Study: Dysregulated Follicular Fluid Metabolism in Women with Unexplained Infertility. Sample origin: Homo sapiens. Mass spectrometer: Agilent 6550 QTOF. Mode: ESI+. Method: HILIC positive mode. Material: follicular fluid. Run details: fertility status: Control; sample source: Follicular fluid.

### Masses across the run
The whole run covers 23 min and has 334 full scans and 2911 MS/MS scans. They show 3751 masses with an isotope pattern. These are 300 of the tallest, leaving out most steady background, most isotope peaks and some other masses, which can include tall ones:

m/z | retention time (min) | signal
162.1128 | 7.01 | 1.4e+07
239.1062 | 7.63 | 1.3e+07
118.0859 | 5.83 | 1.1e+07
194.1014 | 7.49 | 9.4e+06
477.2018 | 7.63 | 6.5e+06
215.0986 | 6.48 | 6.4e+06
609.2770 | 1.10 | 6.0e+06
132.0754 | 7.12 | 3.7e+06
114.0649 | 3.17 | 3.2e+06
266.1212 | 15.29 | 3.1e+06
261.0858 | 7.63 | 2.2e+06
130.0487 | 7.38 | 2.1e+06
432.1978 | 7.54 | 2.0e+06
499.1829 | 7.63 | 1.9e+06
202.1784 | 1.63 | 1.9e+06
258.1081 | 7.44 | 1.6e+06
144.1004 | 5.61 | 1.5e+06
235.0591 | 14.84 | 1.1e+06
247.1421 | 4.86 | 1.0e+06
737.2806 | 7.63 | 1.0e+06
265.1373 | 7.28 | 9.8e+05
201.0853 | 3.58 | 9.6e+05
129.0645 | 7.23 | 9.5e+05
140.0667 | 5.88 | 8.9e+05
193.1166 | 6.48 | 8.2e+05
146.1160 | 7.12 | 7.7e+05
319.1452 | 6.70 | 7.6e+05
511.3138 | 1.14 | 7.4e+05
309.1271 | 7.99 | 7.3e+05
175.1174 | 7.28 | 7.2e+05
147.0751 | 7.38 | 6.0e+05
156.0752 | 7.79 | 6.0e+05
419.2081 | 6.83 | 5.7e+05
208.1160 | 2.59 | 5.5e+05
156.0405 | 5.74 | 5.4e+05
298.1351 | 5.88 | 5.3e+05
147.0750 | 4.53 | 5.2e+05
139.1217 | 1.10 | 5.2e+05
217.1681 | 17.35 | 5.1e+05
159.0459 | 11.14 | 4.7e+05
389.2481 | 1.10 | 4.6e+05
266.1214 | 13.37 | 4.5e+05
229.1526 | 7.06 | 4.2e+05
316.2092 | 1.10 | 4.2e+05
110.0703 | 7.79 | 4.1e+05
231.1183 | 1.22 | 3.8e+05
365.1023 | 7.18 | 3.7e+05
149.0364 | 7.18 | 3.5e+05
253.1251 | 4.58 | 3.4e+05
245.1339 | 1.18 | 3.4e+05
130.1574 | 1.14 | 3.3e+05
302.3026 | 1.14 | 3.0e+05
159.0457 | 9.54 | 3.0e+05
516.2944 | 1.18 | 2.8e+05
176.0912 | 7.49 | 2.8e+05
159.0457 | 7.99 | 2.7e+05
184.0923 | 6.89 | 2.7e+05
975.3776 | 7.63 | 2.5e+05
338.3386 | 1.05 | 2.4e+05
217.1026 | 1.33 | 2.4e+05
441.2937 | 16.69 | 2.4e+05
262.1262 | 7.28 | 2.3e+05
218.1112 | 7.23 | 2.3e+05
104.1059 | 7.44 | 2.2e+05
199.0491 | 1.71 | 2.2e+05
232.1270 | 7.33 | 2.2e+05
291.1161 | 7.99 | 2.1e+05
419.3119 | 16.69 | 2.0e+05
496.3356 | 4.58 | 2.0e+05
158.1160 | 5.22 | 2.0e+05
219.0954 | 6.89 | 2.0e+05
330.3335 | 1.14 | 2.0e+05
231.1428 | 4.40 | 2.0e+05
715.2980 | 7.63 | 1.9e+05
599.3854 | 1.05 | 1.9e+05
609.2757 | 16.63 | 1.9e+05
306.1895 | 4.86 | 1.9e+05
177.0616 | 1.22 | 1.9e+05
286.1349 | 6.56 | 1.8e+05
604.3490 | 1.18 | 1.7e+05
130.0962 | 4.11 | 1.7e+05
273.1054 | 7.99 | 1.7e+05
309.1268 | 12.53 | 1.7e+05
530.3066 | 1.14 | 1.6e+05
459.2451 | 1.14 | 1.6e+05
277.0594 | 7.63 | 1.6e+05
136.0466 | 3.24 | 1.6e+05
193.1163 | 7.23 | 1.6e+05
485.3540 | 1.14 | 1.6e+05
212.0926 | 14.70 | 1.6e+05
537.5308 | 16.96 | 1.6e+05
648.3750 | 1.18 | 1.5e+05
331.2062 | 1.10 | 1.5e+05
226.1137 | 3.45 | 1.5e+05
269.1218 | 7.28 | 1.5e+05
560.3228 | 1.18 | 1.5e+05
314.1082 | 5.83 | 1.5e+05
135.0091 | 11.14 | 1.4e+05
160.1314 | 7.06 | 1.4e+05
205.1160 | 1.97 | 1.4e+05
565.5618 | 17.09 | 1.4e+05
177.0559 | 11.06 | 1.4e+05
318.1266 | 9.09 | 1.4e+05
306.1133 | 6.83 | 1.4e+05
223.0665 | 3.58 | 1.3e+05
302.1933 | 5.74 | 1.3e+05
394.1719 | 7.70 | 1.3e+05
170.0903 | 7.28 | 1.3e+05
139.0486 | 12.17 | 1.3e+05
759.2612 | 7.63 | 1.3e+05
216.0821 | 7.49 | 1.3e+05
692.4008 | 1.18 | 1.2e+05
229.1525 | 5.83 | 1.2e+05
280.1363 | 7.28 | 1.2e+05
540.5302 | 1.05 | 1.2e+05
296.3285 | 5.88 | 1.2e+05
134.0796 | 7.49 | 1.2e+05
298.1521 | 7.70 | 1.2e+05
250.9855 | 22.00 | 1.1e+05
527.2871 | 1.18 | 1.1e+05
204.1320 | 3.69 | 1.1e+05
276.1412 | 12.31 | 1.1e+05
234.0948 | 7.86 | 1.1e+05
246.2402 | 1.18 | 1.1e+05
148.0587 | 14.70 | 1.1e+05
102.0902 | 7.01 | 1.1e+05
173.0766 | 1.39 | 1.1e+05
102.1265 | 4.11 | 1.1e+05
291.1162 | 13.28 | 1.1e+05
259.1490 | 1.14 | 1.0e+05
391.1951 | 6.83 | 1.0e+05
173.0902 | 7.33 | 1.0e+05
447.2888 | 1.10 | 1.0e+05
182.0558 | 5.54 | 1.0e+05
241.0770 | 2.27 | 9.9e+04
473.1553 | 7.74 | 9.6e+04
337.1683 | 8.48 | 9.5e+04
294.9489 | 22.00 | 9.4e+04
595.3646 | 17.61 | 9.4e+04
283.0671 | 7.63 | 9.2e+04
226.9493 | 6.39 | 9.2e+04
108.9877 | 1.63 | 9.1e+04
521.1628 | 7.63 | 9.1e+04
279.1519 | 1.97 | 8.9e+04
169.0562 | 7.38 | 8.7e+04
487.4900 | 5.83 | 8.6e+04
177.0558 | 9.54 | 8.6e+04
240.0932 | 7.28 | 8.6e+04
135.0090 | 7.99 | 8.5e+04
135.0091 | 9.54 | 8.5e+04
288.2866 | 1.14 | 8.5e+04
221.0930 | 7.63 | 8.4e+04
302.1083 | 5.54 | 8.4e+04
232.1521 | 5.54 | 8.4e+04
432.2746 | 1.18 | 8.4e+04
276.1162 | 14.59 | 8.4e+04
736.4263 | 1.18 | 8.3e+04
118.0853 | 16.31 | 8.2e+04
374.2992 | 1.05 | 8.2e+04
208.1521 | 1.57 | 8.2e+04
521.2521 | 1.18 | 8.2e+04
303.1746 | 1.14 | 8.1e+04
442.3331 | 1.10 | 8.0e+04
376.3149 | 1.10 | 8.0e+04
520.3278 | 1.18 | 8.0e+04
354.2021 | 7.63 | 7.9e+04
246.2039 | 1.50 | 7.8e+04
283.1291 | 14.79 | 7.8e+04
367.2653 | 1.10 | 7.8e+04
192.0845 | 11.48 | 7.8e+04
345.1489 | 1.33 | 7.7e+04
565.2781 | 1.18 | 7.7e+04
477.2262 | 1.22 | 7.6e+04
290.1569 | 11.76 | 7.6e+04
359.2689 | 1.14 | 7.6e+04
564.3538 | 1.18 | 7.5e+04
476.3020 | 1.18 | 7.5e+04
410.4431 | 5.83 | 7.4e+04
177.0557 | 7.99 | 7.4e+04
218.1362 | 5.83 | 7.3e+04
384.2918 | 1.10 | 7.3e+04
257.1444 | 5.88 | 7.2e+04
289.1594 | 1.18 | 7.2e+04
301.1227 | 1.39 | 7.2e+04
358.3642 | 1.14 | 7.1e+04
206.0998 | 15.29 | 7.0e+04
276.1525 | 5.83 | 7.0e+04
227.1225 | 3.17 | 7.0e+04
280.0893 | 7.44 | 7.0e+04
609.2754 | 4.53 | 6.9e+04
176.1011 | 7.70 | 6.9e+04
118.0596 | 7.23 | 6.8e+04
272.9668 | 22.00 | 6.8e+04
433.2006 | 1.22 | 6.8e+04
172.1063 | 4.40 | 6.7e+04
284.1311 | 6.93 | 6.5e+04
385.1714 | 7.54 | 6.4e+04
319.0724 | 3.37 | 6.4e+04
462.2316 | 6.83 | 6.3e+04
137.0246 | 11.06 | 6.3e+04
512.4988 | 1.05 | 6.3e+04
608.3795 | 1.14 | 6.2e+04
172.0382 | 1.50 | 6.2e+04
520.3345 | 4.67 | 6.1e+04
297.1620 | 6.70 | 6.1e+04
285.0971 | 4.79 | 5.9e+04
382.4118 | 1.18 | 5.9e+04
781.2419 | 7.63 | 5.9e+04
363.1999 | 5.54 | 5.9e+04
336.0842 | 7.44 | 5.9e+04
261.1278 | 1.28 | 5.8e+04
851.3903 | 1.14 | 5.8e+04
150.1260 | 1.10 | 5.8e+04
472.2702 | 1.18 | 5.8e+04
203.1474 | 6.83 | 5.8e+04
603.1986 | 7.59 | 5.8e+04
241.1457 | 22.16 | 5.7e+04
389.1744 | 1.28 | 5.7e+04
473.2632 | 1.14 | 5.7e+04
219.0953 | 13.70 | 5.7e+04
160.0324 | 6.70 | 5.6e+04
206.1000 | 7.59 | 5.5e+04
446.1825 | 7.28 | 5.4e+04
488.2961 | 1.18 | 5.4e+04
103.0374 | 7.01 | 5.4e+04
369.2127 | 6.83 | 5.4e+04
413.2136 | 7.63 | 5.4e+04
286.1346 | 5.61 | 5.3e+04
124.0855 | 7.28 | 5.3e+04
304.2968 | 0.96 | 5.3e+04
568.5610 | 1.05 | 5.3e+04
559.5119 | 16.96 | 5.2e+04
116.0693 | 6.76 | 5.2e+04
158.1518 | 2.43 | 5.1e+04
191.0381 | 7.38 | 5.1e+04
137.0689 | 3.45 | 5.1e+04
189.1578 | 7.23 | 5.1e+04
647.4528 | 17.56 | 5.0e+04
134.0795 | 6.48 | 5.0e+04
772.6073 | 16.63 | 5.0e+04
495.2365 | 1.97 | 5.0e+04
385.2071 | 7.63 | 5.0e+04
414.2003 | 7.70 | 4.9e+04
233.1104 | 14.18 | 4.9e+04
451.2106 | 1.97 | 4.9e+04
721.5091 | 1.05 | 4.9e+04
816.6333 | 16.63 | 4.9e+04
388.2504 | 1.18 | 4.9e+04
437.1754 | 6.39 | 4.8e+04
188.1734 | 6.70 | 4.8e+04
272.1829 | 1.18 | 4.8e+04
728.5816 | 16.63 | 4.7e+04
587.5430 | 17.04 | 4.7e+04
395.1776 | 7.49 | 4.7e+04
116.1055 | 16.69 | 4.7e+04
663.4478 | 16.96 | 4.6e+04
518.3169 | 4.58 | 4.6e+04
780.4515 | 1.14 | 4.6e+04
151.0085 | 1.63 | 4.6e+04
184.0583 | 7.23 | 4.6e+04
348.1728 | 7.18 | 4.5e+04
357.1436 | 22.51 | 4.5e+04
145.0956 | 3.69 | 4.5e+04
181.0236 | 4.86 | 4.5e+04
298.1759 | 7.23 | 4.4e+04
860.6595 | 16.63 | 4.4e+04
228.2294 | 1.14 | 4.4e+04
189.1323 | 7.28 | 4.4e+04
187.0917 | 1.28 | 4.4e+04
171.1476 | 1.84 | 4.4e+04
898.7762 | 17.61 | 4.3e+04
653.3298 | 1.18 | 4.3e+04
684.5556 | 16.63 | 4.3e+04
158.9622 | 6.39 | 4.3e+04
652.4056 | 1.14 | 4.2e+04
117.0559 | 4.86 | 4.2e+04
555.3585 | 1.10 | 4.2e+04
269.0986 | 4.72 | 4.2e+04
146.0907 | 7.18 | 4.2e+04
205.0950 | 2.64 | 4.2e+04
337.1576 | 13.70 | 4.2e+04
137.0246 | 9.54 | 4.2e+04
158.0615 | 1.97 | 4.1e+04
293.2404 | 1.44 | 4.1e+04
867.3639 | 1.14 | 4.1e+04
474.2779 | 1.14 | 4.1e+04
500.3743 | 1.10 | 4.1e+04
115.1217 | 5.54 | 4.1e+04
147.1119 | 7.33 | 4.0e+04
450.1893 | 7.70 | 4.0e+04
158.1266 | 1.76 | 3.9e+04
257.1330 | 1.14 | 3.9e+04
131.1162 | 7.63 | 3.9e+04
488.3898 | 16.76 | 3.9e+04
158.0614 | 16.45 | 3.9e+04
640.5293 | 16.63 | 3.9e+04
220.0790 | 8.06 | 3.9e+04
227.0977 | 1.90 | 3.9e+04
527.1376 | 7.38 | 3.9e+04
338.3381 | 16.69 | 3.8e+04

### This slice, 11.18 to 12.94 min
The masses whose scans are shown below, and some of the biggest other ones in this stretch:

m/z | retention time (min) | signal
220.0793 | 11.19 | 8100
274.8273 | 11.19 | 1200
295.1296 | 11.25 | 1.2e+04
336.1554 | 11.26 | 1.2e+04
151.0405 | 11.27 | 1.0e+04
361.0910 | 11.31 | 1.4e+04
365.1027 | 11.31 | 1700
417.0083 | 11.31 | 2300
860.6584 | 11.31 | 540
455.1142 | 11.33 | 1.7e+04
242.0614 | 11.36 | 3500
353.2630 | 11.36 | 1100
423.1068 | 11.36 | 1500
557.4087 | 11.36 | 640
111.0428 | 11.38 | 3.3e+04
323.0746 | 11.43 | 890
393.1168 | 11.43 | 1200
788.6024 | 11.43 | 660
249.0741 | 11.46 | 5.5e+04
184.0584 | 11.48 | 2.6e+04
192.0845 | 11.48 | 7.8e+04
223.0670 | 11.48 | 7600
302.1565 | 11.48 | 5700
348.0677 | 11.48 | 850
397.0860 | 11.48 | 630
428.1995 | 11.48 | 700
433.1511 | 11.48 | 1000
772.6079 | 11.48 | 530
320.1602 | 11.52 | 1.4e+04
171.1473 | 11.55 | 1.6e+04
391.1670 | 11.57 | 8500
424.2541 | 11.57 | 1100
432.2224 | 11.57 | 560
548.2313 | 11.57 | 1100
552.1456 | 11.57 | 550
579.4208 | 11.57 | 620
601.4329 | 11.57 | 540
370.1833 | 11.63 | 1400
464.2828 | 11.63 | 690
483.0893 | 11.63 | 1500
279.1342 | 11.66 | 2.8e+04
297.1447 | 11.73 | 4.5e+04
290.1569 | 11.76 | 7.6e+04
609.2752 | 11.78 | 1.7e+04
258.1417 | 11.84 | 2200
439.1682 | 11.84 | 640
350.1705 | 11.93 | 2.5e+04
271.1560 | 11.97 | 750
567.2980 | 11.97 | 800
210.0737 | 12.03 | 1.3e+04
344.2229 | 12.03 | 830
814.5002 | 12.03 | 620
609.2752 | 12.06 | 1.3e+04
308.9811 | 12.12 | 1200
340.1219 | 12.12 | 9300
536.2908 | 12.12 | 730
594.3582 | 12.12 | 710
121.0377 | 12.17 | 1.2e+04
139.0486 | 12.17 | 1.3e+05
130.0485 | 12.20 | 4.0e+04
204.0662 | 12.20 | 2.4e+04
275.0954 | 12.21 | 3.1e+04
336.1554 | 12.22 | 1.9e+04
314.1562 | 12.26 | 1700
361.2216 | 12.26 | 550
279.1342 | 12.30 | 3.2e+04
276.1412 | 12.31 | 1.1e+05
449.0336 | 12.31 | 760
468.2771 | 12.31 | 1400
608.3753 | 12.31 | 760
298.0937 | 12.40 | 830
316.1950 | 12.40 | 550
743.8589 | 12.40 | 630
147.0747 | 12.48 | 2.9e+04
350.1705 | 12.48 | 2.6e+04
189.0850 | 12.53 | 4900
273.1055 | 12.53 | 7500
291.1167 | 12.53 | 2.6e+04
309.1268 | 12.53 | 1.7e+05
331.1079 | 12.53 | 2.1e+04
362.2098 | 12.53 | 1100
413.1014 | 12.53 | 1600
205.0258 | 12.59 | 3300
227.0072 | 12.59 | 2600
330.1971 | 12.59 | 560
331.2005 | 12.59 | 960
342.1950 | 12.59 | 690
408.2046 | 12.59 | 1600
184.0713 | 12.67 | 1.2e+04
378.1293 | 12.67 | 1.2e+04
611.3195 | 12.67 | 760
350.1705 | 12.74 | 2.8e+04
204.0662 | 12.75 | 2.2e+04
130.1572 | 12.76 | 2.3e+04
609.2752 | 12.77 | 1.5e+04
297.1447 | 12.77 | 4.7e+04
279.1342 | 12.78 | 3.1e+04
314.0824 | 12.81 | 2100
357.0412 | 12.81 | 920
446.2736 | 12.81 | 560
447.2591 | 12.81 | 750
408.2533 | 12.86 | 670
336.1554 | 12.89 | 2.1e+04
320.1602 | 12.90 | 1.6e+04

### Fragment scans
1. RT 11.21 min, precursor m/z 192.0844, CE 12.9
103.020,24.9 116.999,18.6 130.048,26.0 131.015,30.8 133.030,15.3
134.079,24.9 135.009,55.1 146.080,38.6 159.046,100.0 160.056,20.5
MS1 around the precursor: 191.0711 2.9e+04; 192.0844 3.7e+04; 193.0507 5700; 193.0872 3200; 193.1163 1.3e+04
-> Mass differences fit CH2O2 to 146.080. By mass alone: 146.080 C6H12NO3+, 130.048 C5H8NO3+.

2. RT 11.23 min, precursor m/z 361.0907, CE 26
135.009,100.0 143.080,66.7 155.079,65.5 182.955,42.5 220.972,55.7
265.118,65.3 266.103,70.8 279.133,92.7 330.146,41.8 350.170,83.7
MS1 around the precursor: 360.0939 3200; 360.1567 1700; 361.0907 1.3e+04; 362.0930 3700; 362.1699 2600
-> Likely iron adduct ion: FeC14H25O7+. (p = 0.67)

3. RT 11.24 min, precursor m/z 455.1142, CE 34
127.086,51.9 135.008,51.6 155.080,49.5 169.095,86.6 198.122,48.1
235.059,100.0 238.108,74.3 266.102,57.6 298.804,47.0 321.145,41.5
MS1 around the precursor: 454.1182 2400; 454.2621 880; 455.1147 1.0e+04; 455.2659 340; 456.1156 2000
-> By mass alone: 127.086 C6H11N2O+. Formula candidates: C25H19N4O3S+, score 0.13.

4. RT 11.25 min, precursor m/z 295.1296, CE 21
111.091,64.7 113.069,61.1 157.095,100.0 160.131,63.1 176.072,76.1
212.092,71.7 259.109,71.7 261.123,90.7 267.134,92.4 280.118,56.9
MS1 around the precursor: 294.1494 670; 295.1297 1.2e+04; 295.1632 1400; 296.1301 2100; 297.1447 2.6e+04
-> Mass differences fit CO to 267.134, 2 H2O to 259.109. By mass alone: 113.069 C5H9N2O+, 111.091 C6H11N2+.

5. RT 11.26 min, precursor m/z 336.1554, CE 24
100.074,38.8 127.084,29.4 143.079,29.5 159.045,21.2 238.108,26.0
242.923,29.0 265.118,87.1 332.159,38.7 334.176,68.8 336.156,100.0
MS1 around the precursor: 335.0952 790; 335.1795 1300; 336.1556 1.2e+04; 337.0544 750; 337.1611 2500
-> By mass alone: 143.079 C6H11N2O2+.

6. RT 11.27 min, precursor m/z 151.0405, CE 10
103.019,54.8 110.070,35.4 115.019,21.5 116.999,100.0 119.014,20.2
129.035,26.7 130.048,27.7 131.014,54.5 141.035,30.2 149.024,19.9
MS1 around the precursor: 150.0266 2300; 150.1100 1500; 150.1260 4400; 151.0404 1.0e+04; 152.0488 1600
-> Mass differences fit CH4O to 119.014, 2 H2O to 115.019.

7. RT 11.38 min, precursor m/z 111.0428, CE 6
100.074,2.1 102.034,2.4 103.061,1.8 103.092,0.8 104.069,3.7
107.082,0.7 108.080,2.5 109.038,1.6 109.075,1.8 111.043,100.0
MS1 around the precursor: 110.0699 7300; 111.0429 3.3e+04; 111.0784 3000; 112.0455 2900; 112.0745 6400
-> No confident match or formula.

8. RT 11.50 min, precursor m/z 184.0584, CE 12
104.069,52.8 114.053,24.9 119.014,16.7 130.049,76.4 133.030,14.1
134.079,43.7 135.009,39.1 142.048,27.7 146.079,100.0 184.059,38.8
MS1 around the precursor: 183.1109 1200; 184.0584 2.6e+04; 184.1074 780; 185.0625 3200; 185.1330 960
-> Best ion formula, uncertain: C8H10NO4+. This spectrum alone may not be enough to confirm it.

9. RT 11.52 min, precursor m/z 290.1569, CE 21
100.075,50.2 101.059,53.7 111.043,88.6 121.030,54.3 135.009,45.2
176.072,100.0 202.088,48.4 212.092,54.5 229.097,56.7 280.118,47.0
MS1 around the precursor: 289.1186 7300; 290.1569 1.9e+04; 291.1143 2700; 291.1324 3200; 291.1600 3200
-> Unassigned.

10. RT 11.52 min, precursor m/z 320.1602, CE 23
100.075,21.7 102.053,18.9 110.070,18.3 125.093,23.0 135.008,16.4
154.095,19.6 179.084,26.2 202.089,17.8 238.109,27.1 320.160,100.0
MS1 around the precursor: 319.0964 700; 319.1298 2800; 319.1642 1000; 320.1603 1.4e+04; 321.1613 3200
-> By mass alone: 110.070 C5H8N3+.

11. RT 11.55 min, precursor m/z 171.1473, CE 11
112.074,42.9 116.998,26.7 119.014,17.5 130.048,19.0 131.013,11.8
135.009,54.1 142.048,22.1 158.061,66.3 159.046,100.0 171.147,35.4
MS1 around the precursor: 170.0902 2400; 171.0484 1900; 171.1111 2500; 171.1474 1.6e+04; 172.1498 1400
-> Mass differences fit C3H9N to 112.074.

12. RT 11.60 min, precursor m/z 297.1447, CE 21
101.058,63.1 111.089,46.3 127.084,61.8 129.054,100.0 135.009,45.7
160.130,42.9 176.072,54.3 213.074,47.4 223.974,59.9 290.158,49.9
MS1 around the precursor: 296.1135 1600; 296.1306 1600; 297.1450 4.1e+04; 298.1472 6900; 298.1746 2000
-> Unknown.

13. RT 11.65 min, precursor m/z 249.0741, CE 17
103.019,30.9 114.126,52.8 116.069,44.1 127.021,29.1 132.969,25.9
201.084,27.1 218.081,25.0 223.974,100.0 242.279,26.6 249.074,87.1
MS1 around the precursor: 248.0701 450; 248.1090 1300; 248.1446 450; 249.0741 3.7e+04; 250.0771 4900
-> By mass alone: 116.069 C5H10NO2+.

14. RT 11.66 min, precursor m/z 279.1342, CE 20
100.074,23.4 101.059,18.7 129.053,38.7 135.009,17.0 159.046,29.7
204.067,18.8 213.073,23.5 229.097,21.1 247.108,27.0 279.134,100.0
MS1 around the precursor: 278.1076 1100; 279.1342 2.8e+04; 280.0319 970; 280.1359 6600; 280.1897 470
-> Mass differences fit CH4O to 247.108.

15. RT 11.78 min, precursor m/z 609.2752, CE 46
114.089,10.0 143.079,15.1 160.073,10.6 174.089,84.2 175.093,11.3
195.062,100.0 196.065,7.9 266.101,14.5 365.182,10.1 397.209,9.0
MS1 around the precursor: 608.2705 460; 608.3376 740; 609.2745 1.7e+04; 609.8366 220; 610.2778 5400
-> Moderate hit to Reserpine, COC(=O)C1C2CC3c4[nH]c5cc(OC)ccc5c4CCN3CC2CC(OC(=O)c2cc(OC)c(OC)c(OC)c2)C1OC; C33H40N2O9 as [M+H]+. The formula is firmer than the structure.
Peak formulas, by exact mass:
174.089 C11H12NO+
195.062 C10H11O4+
365.182 C22H25N2O3+
397.209 C23H29N2O4+

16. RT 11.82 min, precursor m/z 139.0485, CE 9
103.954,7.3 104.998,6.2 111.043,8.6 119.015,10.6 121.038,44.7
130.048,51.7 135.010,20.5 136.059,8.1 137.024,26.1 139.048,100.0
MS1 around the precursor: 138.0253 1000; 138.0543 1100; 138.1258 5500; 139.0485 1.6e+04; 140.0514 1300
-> Best ion formula, uncertain: C6H7N2O2+. This spectrum alone may not be enough to confirm it.

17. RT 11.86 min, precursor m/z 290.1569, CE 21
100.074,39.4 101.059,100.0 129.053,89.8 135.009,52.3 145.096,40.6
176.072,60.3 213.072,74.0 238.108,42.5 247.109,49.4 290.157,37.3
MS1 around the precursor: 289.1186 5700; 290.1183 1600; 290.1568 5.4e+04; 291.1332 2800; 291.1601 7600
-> Best ion formula, uncertain: C13H24NO6+. This spectrum alone may not be enough to confirm it.

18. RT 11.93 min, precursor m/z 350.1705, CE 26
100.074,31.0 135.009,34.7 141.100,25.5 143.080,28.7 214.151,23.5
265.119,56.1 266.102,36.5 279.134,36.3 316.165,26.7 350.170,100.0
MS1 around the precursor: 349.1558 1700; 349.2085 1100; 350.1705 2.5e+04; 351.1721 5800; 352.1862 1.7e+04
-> By mass alone: 143.080 C6H11N2O2+.

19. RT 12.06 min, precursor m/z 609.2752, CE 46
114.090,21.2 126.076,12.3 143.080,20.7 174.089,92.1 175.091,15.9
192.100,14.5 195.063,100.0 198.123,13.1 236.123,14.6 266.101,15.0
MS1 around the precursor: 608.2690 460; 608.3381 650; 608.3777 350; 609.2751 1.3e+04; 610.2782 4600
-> [M+H]+ of C33H40N2O9; best candidate, uncertain: Reserpine, COC(=O)C1C2CC3c4[nH]c5cc(OC)ccc5c4CCN3CC2CC(OC(=O)c2cc(OC)c(OC)c(OC)c2)C1OC. (p = 0.60).
Chance of each structure for C33H40N2O9 [M+H]+:
Reserpine, COC(=O)C1C2CC3c4[nH]c5cc(OC)ccc5c4CCN3CC2CC(OC(=O)c2cc(OC)c(OC)c(OC)c2)C1OC: 0.60
Methoserpidine, COC(=O)C1C2CC3c4[nH]c5ccc(OC)cc5c4CCN3CC2CC(OC(=O)c2cc(OC)c(OC)c(OC)c2)C1OC: 0.12
none of these: 0.28
Peak formulas, by exact mass:
114.090 C6H12NO+
143.080 C6H11N2O2+
192.100 C11H14NO2+
195.063 C10H11O4+
266.101 C13H16NO5+

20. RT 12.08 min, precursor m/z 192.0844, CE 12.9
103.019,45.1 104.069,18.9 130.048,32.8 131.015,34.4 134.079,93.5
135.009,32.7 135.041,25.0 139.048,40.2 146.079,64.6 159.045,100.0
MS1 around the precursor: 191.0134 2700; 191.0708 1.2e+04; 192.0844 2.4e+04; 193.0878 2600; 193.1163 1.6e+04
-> Best ion formula, uncertain: C7H14NO5+. This spectrum alone may not be enough to confirm it.

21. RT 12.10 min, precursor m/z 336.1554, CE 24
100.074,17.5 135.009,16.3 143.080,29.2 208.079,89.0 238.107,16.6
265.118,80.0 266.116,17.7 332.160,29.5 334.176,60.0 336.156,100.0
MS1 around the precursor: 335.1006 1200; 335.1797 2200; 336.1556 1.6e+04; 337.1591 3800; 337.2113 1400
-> By mass alone: 143.080 C6H11N2O2+.

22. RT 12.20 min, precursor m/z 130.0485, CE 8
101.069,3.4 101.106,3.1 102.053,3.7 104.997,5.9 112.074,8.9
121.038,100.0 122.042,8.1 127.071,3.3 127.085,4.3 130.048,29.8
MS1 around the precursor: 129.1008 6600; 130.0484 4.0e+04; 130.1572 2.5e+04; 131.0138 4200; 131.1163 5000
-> Best ion formula, uncertain: C5H8NO3+. This scan alone may not settle the call. Much of the strong signal is not assigned to this ion.

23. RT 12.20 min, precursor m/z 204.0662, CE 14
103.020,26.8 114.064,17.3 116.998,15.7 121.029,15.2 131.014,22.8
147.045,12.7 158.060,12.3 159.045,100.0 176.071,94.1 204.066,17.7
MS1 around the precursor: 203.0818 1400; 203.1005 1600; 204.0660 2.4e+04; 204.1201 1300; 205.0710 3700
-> Mass differences fit CO to 176.071, CH3NO to 159.045, CH2O2 to 158.060.

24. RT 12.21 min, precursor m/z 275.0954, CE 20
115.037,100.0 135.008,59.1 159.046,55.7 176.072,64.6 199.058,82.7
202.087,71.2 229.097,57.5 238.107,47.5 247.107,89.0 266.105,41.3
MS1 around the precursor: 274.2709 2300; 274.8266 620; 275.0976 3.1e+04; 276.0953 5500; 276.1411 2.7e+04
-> No confident match or formula.

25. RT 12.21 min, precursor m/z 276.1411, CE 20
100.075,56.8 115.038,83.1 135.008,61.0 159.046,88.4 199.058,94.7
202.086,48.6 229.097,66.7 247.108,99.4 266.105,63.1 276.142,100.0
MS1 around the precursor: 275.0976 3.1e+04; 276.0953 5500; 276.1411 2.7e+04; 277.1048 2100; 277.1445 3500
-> By mass alone: 115.038 C5H7O3+.

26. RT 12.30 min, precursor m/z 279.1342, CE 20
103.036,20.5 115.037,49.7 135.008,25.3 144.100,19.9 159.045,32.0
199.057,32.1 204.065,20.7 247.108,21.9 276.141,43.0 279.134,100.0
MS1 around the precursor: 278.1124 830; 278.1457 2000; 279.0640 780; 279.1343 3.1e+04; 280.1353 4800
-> Likely calcium adduct ion: CaC11H24N2O2Na+. (p = 0.51)

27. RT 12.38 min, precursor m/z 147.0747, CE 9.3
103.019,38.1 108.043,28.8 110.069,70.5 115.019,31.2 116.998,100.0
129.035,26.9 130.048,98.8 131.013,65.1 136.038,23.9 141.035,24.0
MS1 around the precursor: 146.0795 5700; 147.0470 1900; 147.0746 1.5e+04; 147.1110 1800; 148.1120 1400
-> Mass differences fit NH3 to 130.048.

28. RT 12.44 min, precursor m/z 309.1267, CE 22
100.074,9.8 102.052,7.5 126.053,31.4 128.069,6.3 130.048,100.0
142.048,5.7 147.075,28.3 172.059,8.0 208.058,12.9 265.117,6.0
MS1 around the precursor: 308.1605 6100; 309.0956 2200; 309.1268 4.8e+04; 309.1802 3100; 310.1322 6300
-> Ion C11H21N2O8+, likely [M+H]+ of C11H20N2O8; structure open. (p = 0.97).
Chance of each structure for C11H20N2O8 [M+H]+:
NC(=O)CCC(NC1OC(CO)C(O)C(O)C1O)C(=O)O: 0.18
NC(=O)CCC(NC(C=O)C(O)C(O)C(O)CO)C(=O)O (in silico): 0.03
none of these: 0.79
Peak formulas, by exact mass:
100.074 C5H10NO+
126.053 C6H8NO2+ (loss of C5H13NO6)
128.069 C6H10NO2+ (loss of C5H11NO6)
130.048 C5H8NO3+ (loss of C6H13NO5)
147.075 C5H11N2O3+ (loss of C6H10O5)
172.059 C7H10NO4+ (loss of C4H11NO4)
208.058 C10H10NO4+

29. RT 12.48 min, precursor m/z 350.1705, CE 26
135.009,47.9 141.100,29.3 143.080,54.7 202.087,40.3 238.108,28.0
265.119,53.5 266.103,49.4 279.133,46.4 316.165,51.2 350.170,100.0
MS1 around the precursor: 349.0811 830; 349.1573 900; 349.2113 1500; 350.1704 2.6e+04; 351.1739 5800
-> By mass alone: 143.080 C6H11N2O2+.

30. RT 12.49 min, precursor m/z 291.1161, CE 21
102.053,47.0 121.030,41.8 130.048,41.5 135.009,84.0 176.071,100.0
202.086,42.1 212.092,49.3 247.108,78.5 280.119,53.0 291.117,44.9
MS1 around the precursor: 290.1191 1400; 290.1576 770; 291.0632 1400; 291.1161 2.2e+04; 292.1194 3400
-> Ion formula C11H19N2O7+; adduct and structure open. Another ion of the same compound would help confirm this.

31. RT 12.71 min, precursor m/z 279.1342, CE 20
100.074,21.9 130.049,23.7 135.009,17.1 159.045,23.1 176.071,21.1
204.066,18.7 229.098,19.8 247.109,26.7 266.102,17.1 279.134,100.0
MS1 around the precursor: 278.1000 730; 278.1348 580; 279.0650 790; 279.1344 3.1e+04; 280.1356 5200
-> Mass differences fit CH4O to 247.109. By mass alone: 130.049 C5H8NO3+.

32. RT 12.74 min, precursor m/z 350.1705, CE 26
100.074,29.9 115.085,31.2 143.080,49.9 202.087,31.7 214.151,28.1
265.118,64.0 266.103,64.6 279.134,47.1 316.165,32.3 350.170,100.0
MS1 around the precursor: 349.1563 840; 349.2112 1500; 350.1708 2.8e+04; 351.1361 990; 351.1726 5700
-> By mass alone: 143.080 C6H11N2O2+, 115.085 C5H11N2O+.

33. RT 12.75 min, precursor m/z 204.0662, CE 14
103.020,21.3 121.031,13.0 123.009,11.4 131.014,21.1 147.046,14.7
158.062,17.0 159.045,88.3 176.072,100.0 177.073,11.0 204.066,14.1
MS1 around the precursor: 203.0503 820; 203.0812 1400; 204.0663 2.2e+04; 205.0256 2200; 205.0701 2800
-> Mass differences fit CO to 176.072, CH3NO to 159.045, CH2O2 to 158.062.

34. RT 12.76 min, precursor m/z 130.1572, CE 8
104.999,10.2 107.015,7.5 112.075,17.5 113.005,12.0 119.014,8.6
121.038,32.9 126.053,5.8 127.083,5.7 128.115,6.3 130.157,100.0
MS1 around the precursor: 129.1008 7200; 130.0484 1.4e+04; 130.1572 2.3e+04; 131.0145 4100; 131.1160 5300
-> No annotation.

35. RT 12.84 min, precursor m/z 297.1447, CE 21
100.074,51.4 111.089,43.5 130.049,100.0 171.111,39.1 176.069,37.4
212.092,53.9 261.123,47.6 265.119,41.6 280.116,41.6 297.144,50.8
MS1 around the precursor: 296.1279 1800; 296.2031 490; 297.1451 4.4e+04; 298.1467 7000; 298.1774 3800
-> Mass differences fit CH4O to 265.119, 2 H2O to 261.123. By mass alone: 130.049 C5H8NO3+.

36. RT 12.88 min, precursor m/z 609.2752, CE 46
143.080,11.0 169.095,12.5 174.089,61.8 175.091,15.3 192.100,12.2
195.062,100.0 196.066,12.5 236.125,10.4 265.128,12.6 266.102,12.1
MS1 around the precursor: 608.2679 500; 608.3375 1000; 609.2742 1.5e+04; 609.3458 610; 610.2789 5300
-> [M+H]+ of C33H40N2O9; best candidate, uncertain: Reserpine, COC(=O)C1C2CC3c4[nH]c5cc(OC)ccc5c4CCN3CC2CC(OC(=O)c2cc(OC)c(OC)c(OC)c2)C1OC. (p = 0.62).
Chance of each structure for C33H40N2O9 [M+H]+:
Reserpine, COC(=O)C1C2CC3c4[nH]c5cc(OC)ccc5c4CCN3CC2CC(OC(=O)c2cc(OC)c(OC)c(OC)c2)C1OC: 0.62
Methoserpidine, COC(=O)C1C2CC3c4[nH]c5ccc(OC)cc5c4CCN3CC2CC(OC(=O)c2cc(OC)c(OC)c(OC)c2)C1OC: 0.12
none of these: 0.26
Peak formulas, by exact mass:
143.080 C6H11N2O2+
169.095 C8H13N2O2+
174.089 C11H12NO+
192.100 C11H14NO2+
195.062 C10H11O4+
265.128 C14H19NO4+•
266.102 C16H14N2O2+•

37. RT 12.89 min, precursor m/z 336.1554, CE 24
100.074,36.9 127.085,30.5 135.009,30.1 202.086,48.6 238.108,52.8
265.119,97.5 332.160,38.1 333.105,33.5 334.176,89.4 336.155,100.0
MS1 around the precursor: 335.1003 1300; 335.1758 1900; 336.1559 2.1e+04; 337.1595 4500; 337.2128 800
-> No annotation.

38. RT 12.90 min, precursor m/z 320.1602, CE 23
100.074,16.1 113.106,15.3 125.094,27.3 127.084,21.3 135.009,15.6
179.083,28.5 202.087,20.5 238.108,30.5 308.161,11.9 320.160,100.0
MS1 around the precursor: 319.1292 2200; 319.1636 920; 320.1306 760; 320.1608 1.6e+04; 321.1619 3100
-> By mass alone: 113.106 C6H13N2+.

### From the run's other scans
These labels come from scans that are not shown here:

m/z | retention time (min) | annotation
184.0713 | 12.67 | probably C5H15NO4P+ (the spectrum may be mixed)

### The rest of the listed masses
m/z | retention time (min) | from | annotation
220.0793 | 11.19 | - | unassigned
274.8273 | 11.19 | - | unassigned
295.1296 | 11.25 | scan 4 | unassigned
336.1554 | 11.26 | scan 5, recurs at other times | unassigned (perhaps background, or a peak's tail)
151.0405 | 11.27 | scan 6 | unassigned
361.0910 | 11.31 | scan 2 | probably an iron adduct ion
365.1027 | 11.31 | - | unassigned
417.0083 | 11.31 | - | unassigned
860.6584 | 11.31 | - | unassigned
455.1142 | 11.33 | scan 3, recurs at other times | unassigned (perhaps background, or a peak's tail)
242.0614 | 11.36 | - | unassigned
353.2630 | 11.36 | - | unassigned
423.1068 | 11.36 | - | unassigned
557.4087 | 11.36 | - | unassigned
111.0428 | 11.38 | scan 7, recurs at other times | unassigned (perhaps background, or a peak's tail)
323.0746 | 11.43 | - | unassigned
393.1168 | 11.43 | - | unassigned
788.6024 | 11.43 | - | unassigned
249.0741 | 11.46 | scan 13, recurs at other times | unassigned (perhaps background, or a peak's tail)
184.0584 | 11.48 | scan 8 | tentatively C8H10NO4+
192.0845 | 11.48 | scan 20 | tentatively C7H14NO5+
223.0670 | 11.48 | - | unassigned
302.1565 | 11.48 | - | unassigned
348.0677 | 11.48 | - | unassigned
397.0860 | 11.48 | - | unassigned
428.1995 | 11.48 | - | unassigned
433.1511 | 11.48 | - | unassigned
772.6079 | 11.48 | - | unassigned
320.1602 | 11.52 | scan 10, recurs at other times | unassigned (perhaps background, or a peak's tail)
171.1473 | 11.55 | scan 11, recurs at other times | unassigned (perhaps background, or a peak's tail)
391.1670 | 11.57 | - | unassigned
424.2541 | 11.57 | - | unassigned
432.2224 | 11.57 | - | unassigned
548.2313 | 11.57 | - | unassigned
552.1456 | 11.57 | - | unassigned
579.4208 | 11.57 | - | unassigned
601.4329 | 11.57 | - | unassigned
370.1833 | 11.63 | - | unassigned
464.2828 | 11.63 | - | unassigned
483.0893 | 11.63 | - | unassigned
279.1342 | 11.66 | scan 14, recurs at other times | unassigned (perhaps background, or a peak's tail)
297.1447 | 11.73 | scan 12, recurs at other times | unassigned (perhaps background, or a peak's tail)
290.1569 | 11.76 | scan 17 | tentatively C13H24NO6+
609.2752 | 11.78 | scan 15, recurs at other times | tentatively Reserpine or an isomer, C33H40N2O9 [M+H]+, often an added standard (perhaps background, or a peak's tail)
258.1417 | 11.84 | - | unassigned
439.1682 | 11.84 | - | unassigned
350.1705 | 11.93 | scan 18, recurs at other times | unassigned (perhaps background, or a peak's tail)
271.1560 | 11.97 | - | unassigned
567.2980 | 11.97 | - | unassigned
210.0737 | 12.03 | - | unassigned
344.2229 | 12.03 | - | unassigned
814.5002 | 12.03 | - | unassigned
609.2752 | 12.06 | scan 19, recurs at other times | tentatively Reserpine, C33H40N2O9 [M+H]+, often an added standard (perhaps background, or a peak's tail)
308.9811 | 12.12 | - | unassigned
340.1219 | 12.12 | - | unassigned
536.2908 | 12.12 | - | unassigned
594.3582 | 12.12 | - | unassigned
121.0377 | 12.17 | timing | probably an in-source fragment of the molecule that gives 139.0486 (tentatively C6H7N2O2+)
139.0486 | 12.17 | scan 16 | tentatively C6H7N2O2+
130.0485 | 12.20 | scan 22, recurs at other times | tentatively C5H8NO3+ (the spectrum may be mixed) (perhaps background, or a peak's tail)
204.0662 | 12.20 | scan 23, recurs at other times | unassigned (perhaps background, or a peak's tail)
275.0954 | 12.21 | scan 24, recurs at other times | unassigned (perhaps background, or a peak's tail)
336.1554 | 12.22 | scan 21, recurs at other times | unassigned (perhaps background, or a peak's tail)
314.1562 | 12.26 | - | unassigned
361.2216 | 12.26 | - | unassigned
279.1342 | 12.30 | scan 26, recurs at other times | probably a calcium adduct ion (perhaps background, or a peak's tail)
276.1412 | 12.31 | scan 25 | unassigned
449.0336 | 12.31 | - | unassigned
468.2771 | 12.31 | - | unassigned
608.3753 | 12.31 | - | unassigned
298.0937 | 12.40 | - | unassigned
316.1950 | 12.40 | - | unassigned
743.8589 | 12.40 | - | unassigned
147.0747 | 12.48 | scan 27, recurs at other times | unassigned (perhaps background, or a peak's tail)
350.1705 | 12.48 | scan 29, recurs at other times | unassigned (perhaps background, or a peak's tail)
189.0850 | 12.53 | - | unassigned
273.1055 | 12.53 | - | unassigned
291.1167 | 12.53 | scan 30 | probably C11H19N2O7+
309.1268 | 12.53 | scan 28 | probably C11H20N2O8 [M+H]+
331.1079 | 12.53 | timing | probably [M+Na]+ of the molecule that gives 309.1268 (C11H20N2O8)
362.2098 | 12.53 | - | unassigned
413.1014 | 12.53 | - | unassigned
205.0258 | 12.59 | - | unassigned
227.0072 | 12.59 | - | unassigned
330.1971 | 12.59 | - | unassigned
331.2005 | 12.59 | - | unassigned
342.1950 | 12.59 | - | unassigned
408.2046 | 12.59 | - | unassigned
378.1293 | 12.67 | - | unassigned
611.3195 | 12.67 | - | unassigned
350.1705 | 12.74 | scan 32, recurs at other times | unassigned (perhaps background, or a peak's tail)
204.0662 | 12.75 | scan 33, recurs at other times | unassigned (perhaps background, or a peak's tail)
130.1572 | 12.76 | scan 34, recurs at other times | unassigned (perhaps background, or a peak's tail)
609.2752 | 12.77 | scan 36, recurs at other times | tentatively Reserpine, C33H40N2O9 [M+H]+, often an added standard (perhaps background, or a peak's tail)
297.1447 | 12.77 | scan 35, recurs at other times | unassigned (perhaps background, or a peak's tail)
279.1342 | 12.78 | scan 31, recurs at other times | unassigned (perhaps background, or a peak's tail)
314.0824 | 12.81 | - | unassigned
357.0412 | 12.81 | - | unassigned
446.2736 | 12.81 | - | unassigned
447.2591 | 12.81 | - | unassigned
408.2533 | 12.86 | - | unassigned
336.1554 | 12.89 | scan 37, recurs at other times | unassigned (perhaps background, or a peak's tail)
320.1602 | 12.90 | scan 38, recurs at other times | unassigned (perhaps background, or a peak's tail)

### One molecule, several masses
- At 12.53 min, 2 masses probably come from one molecule, C11H20N2O8: 309.1268 [M+H]+ and 331.1079 [M+Na]+.